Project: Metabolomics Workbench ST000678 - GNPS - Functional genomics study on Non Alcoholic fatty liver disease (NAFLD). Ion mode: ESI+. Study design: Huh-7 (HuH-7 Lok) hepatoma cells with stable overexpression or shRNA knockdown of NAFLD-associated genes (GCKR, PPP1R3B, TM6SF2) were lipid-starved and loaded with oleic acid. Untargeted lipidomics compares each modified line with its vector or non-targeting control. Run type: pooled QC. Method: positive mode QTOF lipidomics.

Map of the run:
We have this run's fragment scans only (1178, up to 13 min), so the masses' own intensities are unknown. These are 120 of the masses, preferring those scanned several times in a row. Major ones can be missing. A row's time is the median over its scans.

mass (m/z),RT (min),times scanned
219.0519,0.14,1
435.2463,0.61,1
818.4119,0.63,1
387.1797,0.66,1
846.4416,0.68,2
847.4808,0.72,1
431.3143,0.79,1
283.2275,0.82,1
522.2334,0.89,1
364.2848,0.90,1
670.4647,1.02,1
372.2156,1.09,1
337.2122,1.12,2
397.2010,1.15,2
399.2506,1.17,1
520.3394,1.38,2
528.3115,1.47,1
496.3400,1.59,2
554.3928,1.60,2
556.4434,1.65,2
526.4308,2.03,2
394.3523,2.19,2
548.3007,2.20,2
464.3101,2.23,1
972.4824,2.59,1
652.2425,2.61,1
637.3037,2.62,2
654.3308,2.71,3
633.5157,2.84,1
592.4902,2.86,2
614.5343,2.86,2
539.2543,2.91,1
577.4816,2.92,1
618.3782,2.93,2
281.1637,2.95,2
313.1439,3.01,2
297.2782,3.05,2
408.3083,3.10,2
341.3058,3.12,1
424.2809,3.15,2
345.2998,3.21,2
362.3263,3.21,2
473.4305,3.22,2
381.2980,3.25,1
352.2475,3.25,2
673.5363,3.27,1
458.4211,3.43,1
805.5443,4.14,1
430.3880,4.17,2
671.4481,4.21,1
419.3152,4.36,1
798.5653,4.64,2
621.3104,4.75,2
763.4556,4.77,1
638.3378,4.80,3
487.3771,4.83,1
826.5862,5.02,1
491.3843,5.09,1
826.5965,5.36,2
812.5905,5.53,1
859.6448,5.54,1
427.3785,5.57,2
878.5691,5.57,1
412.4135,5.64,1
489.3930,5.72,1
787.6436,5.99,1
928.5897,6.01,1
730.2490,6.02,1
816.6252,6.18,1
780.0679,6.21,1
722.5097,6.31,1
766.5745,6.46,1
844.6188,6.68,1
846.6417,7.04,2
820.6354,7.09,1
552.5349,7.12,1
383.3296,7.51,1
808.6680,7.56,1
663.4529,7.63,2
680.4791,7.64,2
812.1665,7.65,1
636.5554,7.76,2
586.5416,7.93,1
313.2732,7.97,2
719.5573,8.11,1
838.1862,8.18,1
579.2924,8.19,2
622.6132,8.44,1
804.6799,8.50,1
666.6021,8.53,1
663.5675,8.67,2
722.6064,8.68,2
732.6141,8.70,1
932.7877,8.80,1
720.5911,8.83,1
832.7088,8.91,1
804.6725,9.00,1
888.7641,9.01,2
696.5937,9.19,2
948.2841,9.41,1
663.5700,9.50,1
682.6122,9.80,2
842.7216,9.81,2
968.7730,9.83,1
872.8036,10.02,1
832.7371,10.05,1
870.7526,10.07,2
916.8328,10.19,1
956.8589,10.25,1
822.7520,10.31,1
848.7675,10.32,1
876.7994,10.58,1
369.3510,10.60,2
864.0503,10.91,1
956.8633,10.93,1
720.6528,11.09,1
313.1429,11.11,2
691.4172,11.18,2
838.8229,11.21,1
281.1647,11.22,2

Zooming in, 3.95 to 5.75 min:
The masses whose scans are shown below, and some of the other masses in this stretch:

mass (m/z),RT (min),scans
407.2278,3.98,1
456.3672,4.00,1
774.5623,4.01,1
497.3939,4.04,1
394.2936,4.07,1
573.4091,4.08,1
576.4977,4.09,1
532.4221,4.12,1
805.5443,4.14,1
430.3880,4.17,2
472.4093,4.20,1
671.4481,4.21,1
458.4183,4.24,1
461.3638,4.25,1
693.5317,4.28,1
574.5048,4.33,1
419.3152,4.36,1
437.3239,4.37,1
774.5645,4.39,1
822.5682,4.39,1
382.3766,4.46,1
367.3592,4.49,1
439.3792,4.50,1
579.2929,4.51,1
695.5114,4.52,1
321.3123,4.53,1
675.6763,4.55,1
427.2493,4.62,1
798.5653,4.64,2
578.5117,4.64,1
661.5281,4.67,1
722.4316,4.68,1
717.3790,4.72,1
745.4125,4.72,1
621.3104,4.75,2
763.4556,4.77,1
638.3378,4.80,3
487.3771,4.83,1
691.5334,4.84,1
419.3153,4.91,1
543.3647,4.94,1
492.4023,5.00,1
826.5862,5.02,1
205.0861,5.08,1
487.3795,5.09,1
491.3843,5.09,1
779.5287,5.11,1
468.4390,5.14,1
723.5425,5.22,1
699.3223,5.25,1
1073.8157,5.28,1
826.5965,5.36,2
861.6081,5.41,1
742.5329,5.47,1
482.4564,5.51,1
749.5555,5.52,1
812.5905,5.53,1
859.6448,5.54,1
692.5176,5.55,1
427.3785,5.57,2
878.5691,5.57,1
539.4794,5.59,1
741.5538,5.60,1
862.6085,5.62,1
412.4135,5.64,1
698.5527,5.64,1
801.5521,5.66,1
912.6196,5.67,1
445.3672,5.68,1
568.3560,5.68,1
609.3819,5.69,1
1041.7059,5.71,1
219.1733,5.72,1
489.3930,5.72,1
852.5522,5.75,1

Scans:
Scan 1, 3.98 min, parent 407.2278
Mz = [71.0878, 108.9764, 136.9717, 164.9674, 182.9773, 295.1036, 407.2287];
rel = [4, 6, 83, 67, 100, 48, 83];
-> Ion C20H39O4S2+, likely [M+H]+ of C20H38O4S2; structure open.
Possible structures for C20H38O4S2 [M+H]+ (probability):
  CCCCC(CC)COC(=O)CSSCC(=O)OCC(CC)CCCC 0.36
  CCCCC(C)CCOC(=O)CSSCC(=O)OCCC(C)CCCC 0.05
  CC(C)CCC(C)COC(=O)CSSCC(=O)OCC(C)CCC(C)C 0.05
  octyl 2-[(2-octoxy-2-oxoethyl)disulfanyl]acetate, CCCCCCCCOC(=O)CSSCC(=O)OCCCCCCCC 0.04
  CCCC(C)C(C)COC(=O)CSSCC(=O)OCC(C)C(C)CCC 0.04
  not listed 0.46
Peaks:
  407.2287: C20H39O4S2+ precursor
  295.1036: C12H23O4S2+
  182.9773: C4H7O4S2+
  164.9674: C4H5O3S2+
  136.9717: C3H5O2S2+

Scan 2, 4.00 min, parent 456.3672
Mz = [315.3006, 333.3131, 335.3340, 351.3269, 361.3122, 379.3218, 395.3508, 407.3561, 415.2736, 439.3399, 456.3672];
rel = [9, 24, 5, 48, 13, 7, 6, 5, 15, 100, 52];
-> Ion C26H50NO5+, likely [M+NH4]+ of C26H46O5; structure open.
Possible structures for C26H46O5 [M+NH4]+ (probability):
  CCCCCCCCCCCCCCCCCC=C1CC(CO)(COC(C)=O)OC1=O 0.46
  not listed 0.54
Peaks:
  456.3672: C26H50NO5+ precursor
  439.3399: C26H47O5+ (NH3 lost)
  395.3508: C25H47O3+ (CH3NO2 lost)
  379.3218: C24H43O3+ (C2H7NO2 lost)
  351.3269: C23H43O2+
  333.3131: C23H41O+

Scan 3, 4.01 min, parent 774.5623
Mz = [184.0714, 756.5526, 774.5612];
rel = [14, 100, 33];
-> Probably PC 34:2;O, C42H80NO9P, as [M+H]+.
Peaks:
  774.5612: C42H81NO9P+ precursor
  756.5526: C42H79NO8P+ (H2O lost)

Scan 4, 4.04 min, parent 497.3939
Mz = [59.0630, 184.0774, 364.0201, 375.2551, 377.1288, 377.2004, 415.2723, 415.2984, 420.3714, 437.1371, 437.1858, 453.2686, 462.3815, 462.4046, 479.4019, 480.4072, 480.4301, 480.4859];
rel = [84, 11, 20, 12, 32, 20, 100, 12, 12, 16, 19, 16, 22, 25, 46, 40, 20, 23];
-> The ion is C28H53N2O5+. This ion alone may not settle the call.

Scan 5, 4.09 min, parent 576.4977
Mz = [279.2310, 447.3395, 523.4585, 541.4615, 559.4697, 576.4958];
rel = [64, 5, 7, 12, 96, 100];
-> Ion C36H66NO4+, likely [M+NH4]+ of C36H62O4; structure open.
Peaks:
  576.4958: C36H66NO4+ precursor
  559.4697: C36H63O4+ (NH3 lost)
  541.4615: C36H61O3+ (H2O + NH3 lost)
  279.2310: C18H31O2+

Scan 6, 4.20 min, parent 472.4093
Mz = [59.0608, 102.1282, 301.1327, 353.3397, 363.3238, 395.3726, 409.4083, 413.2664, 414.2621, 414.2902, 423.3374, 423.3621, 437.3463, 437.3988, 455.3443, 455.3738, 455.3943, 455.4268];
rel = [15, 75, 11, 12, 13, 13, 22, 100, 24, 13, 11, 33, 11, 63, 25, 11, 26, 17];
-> By mass alone: 102.1282 C6H16N+, 59.0608 C2H7N2+. No confident formula. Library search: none.

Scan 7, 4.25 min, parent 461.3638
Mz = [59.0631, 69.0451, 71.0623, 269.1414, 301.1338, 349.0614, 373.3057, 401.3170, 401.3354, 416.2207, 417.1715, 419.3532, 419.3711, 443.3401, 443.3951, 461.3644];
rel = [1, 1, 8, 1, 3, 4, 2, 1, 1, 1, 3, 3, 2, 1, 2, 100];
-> Losses from the precursor: C2H2O to 419.3532. By mass alone: 69.0451 C3H5N2+. No confident formula. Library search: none.

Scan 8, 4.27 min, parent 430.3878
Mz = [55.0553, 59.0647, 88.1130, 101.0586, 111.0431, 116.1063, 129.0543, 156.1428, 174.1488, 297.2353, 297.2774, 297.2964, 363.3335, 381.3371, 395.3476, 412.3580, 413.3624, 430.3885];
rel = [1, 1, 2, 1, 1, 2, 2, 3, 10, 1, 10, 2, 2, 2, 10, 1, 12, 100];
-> Losses from the precursor: NH3 to 413.3624. By mass alone: 88.1130 C5H14N+. No confident formula. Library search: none.

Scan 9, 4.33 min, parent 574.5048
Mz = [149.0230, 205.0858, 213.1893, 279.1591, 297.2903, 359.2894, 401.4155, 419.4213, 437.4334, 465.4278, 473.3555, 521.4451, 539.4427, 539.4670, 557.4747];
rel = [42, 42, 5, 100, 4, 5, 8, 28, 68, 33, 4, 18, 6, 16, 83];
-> Losses from the precursor: H2O + NH3 to 539.4670. Tentative formulas, best first: C33H68NO6+ 0.76. If right, neutral C33H64O6, [M+NH4]+. If C33H68NO6+: assigned product ions: 557.4747 C33H65O6+, 539.4670 C33H63O5+, 465.4278 C30H57O3+, 437.4334 C29H57O2+. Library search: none.

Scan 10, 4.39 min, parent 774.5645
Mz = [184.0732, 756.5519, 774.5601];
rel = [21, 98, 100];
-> Probably PC 34:2;O, C42H80NO9P, as [M+H]+.
Peaks:
  774.5601: C42H81NO9P+ precursor
  756.5519: C42H79NO8P+ (H2O lost)
  184.0732: C5H15NO4P+

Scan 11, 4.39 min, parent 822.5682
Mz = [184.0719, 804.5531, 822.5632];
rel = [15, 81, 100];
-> Probably PC 38:6;O, C46H80NO9P, as [M+H]+.
Peaks:
  822.5632: C46H81NO9P+ precursor
  804.5531: C46H79NO8P+ (H2O lost)

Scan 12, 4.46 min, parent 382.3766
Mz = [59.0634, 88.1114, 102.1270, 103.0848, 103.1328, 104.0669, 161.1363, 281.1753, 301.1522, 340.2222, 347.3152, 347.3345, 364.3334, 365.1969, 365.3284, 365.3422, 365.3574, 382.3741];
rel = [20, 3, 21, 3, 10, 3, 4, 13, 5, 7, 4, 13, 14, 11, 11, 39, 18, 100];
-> By mass alone: 102.1270 C6H16N+, 88.1114 C5H14N+. No confident formula. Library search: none.

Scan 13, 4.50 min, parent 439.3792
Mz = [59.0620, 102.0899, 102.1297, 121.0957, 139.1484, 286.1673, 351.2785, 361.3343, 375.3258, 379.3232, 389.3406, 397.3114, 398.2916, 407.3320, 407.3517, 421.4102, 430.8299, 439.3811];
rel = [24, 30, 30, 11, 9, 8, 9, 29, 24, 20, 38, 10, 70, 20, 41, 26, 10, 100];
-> Losses from the precursor: CH4O to 407.3517, C6H6 to 361.3343. By mass alone: 139.1484 C10H19+. No confident formula. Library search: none.

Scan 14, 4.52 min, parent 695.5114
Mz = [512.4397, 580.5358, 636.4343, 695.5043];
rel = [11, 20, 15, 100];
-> The ion is C37H73N2NaO6P+.
Peaks:
  695.5043: C37H73N2NaO6P+ precursor
  636.4343: C34H64NNaO6P+ (C3H9N lost)

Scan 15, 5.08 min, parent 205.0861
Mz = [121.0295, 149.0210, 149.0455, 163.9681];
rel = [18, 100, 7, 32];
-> Tentative composition C12H13O3+. Much of the strong signal is not assigned to this ion.

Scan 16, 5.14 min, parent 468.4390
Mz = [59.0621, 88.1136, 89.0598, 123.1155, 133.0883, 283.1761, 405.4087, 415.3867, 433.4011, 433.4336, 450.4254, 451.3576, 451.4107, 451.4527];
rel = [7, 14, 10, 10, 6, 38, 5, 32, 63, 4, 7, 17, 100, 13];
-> Losses from the precursor: H2O + NH3 to 433.4011. By mass alone: 89.0598 C4H9O2+. No confident formula. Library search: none.

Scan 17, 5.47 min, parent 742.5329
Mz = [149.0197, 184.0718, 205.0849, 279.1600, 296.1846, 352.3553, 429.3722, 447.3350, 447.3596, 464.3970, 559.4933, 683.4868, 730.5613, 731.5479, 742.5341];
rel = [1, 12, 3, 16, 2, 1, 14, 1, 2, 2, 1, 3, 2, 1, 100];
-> The ion is C41H77NO8P+.
Peaks:
  742.5341: C41H77NO8P+ precursor
  683.4868: C38H70NO7P+•
  447.3596: C25H52O4P+
  429.3722: C29H49O2+
  352.3553: C23H46NO+
  296.1846: C16H26NO4+
  279.1600: C16H23O4+
  205.0849: C12H13O3+

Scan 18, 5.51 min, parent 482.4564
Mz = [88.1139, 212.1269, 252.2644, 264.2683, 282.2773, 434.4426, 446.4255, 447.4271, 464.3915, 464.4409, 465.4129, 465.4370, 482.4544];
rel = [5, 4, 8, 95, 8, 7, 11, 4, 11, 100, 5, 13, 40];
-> [M+H]+ of Cer 18:1;O2/12:0, C30H59NO3 (rule-based lipid annotation).
Peaks:
  482.4544: C30H60NO3+ precursor
  282.2773: C18H36NO+
  264.2683: C18H34N+

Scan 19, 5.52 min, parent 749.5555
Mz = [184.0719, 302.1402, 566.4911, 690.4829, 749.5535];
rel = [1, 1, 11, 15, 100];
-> Ion C41H79N2NaO6P+, likely [M+Na]+ of C41H79N2O6P; structure open.
Peaks:
  749.5535: C41H79N2NaO6P+ precursor
  690.4829: C38H70NNaO6P+ (C3H9N lost)

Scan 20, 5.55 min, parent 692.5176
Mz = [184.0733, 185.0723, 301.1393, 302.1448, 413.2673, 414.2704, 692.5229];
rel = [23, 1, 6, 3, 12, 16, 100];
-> [M+H]+ of PC 29:0, C37H74NO8P (rule-based lipid annotation).
Peaks:
  692.5229: C37H75NO8P+ precursor
  413.2673: C19H42O7P+
  301.1393: C11H26O7P+
  184.0733: C5H15NO4P+

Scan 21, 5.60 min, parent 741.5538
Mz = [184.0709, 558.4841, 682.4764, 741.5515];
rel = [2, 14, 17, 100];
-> Ion C39H79N2NaO7P+, likely [M+Na]+ of C39H79N2O7P; structure open. Class: Sphingolipids.
Peaks:
  741.5515: C39H79N2NaO7P+ precursor
  682.4764: C36H70NNaO7P+ (C3H9N lost)

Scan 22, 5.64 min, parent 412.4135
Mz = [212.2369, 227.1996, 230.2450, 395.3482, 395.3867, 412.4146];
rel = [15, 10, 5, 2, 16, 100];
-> Ion C26H54NO2+, likely [M+H]+ of C26H53NO2; structure open.
Possible structures for C26H53NO2 [M+H]+ (probability):
  CCCCCCCCCCCCNCCOC(=O)CCCCCCCCCCC (in silico) 0.14
  not listed 0.86
Peaks:
  412.4146: C26H54NO2+ precursor
  395.3867: C26H51O2+ (NH3 lost)
  227.1996: C14H27O2+
  212.2369: C14H30N+

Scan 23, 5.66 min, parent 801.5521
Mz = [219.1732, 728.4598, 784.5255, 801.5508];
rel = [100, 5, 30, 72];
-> Tentatively Irganox 3114, CC(C)(C)c1cc(Cn2c(=O)n(Cc3cc(C(C)(C)C)c(O)c(C(C)(C)C)c3)c(=O)n(Cc3cc(C(C)(C)C)c(O)c(C(C)(C)C)c3)c2=O)cc(C(C)(C)C)c1O (C48H69N3O6, [M+NH4]+).
Possible structures for C48H69N3O6 [M+NH4]+ (probability):
  Irganox 3114, CC(C)(C)c1cc(Cn2c(=O)n(Cc3cc(C(C)(C)C)c(O)c(C(C)(C)C)c3)c(=O)n(Cc3cc(C(C)(C)C)c(O)c(C(C)(C)C)c3)c2=O)cc(C(C)(C)C)c1O 0.66
  not listed 0.34
Peaks:
  801.5508: C48H73N4O6+ precursor
  784.5255: C48H70N3O6+ (NH3 lost)
  728.4598: C44H62N3O6+ (C4H11N lost)
  219.1732: C15H23O+

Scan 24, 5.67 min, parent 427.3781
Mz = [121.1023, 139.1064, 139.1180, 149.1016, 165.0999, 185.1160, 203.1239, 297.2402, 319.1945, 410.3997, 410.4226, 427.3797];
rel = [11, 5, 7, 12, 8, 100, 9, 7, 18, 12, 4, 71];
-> The ion is C26H51O4+. This ion alone may not settle the call.
Peaks:
  427.3797: C26H51O4+ precursor
  185.1160: C10H17O3+

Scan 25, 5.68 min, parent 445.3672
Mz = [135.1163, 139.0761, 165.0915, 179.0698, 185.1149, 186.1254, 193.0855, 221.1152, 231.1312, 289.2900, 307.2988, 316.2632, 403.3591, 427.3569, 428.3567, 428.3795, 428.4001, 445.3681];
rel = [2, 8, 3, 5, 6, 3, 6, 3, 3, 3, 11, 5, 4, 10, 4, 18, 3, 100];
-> Tentative composition C29H49O3+.
Peaks:
  445.3681: C29H49O3+ precursor
  427.3569: C29H47O2+ (H2O lost)
  403.3591: C27H47O2+ (C2H2O lost)
  307.2988: C21H39O+
  289.2900: C21H37+
  193.0855: C11H13O3+
  179.0698: C10H11O3+
  165.0915: C10H13O2+
  139.0761: C8H11O2+
  135.1163: C10H15+

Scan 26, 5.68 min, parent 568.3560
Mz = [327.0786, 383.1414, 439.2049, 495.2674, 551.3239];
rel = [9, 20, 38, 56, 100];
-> Ion C34H51NO4P+, likely [M+NH4]+ of C34H47O4P; structure open.
Possible structures for C34H47O4P [M+NH4]+ (probability):
  bis(2,4-ditert-butylphenyl) phenyl phosphate, CC(C)(C)c1ccc(OP(=O)(Oc2ccccc2)Oc2ccc(C(C)(C)C)cc2C(C)(C)C)c(C(C)(C)C)c1 0.22
  CC(C)(C)c1ccc(OP(=O)(Oc2ccc(C(C)(C)C)cc2)Oc2ccc(C(C)(C)C)cc2C(C)(C)C)cc1 (in silico) 0.12
  not listed 0.66
Peaks:
  495.2674: C30H40O4P+ (C4H11N lost)
  439.2049: C26H32O4P+
  383.1414: C22H24O4P+
  327.0786: C18H16O4P+

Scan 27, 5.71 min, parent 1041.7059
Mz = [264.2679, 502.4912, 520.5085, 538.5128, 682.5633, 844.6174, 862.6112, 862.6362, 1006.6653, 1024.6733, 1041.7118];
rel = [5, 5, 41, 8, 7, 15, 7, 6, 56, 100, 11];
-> Ion C52H101N2O18+, likely [M+NH4]+ of C52H97NO18; structure open.
Peaks:
  1041.7118: C52H101N2O18+ precursor
  1024.6733: C52H98NO18+ (NH3 lost)
  1006.6653: C52H96NO17+ (H2O + NH3 lost)
  862.6362: C50H88NO10+
  862.6112: C42H88NO16+
  844.6174: C46H86NO12+
  682.5633: C40H76NO7+
  264.2679: C18H34N+

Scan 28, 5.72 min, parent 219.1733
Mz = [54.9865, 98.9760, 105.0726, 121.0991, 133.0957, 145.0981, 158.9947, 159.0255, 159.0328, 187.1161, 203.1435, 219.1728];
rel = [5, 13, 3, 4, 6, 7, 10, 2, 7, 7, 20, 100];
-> Tentative composition C15H23O+. This spectrum alone may not be enough to confirm it.

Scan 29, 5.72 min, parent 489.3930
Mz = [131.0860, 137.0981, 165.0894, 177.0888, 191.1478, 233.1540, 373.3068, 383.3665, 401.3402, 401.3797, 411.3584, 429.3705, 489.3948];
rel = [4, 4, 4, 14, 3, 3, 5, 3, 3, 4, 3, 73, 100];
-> Losses from the precursor: C2H4O2 to 429.3705. By mass alone: 131.0860 C10H11+. No confident formula. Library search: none.

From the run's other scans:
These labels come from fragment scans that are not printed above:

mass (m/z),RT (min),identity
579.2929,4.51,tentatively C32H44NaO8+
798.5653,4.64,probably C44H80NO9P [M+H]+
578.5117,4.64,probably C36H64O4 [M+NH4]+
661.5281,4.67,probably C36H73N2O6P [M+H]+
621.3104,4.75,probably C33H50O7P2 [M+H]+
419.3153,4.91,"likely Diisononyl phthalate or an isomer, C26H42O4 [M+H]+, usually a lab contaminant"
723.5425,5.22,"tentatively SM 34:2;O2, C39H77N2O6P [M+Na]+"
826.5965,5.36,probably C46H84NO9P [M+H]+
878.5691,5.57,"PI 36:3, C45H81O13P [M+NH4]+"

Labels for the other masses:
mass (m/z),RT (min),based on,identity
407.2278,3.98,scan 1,probably C20H38O4S2 [M+H]+
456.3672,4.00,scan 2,probably C26H46O5 [M+NH4]+
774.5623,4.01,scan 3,"likely PC 34:2;O, C42H80NO9P [M+H]+"
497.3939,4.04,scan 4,probably C28H53N2O5+
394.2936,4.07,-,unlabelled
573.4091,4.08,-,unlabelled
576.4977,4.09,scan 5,probably C36H62O4 [M+NH4]+
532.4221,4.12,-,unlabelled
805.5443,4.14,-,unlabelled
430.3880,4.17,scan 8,unlabelled
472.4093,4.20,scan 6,unlabelled
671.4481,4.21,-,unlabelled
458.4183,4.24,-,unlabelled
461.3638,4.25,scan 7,unlabelled
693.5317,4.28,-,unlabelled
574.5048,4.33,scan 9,unlabelled
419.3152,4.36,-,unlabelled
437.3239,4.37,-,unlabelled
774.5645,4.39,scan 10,"likely PC 34:2;O, C42H80NO9P [M+H]+"
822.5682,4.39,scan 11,"likely PC 38:6;O, C46H80NO9P [M+H]+"
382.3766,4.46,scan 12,unlabelled
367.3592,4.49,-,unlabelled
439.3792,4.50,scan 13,unlabelled
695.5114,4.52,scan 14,C37H73N2NaO6P+
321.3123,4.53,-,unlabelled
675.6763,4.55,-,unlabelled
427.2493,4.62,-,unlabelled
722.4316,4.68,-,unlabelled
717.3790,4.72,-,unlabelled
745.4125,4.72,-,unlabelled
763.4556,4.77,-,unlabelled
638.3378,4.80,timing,probably [M+NH4]+ of the molecule that gives 621.3104 (C33H50O7P2)
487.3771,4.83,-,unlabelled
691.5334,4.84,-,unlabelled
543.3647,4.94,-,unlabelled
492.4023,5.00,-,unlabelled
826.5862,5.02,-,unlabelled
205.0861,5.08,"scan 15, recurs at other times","tentatively C12H13O3+ (the spectrum may be mixed) (perhaps background, or a peak's tail)"
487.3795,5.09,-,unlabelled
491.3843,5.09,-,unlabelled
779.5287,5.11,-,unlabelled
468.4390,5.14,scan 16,unlabelled
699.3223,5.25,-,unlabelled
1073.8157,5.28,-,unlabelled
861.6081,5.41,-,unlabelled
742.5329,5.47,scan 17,C41H77NO8P+
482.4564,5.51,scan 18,"Cer 18:1;O2/12:0, C30H59NO3 [M+H]+"
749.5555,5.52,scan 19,probably C41H79N2O6P [M+Na]+
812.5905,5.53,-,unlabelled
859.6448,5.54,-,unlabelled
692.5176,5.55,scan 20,"PC 29:0, C37H74NO8P [M+H]+"
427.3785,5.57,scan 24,probably C26H51O4+
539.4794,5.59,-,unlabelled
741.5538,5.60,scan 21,probably C39H79N2O7P [M+Na]+
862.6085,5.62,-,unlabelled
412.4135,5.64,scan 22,probably C26H53NO2 [M+H]+
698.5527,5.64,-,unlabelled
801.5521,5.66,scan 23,"tentatively Irganox 3114, C48H69N3O6 [M+NH4]+, usually a lab contaminant"
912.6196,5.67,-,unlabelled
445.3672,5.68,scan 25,tentatively C29H49O3+
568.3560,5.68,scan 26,probably C34H47O4P [M+NH4]+
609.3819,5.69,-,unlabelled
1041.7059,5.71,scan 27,probably C52H97NO18 [M+NH4]+
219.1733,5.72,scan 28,tentatively C15H23O+
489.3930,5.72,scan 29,unlabelled
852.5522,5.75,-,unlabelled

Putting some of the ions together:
- At 4.75 min, 2 masses probably come from one molecule, C33H50O7P2: 621.3104 [M+H]+ and 638.3378 [M+NH4]+.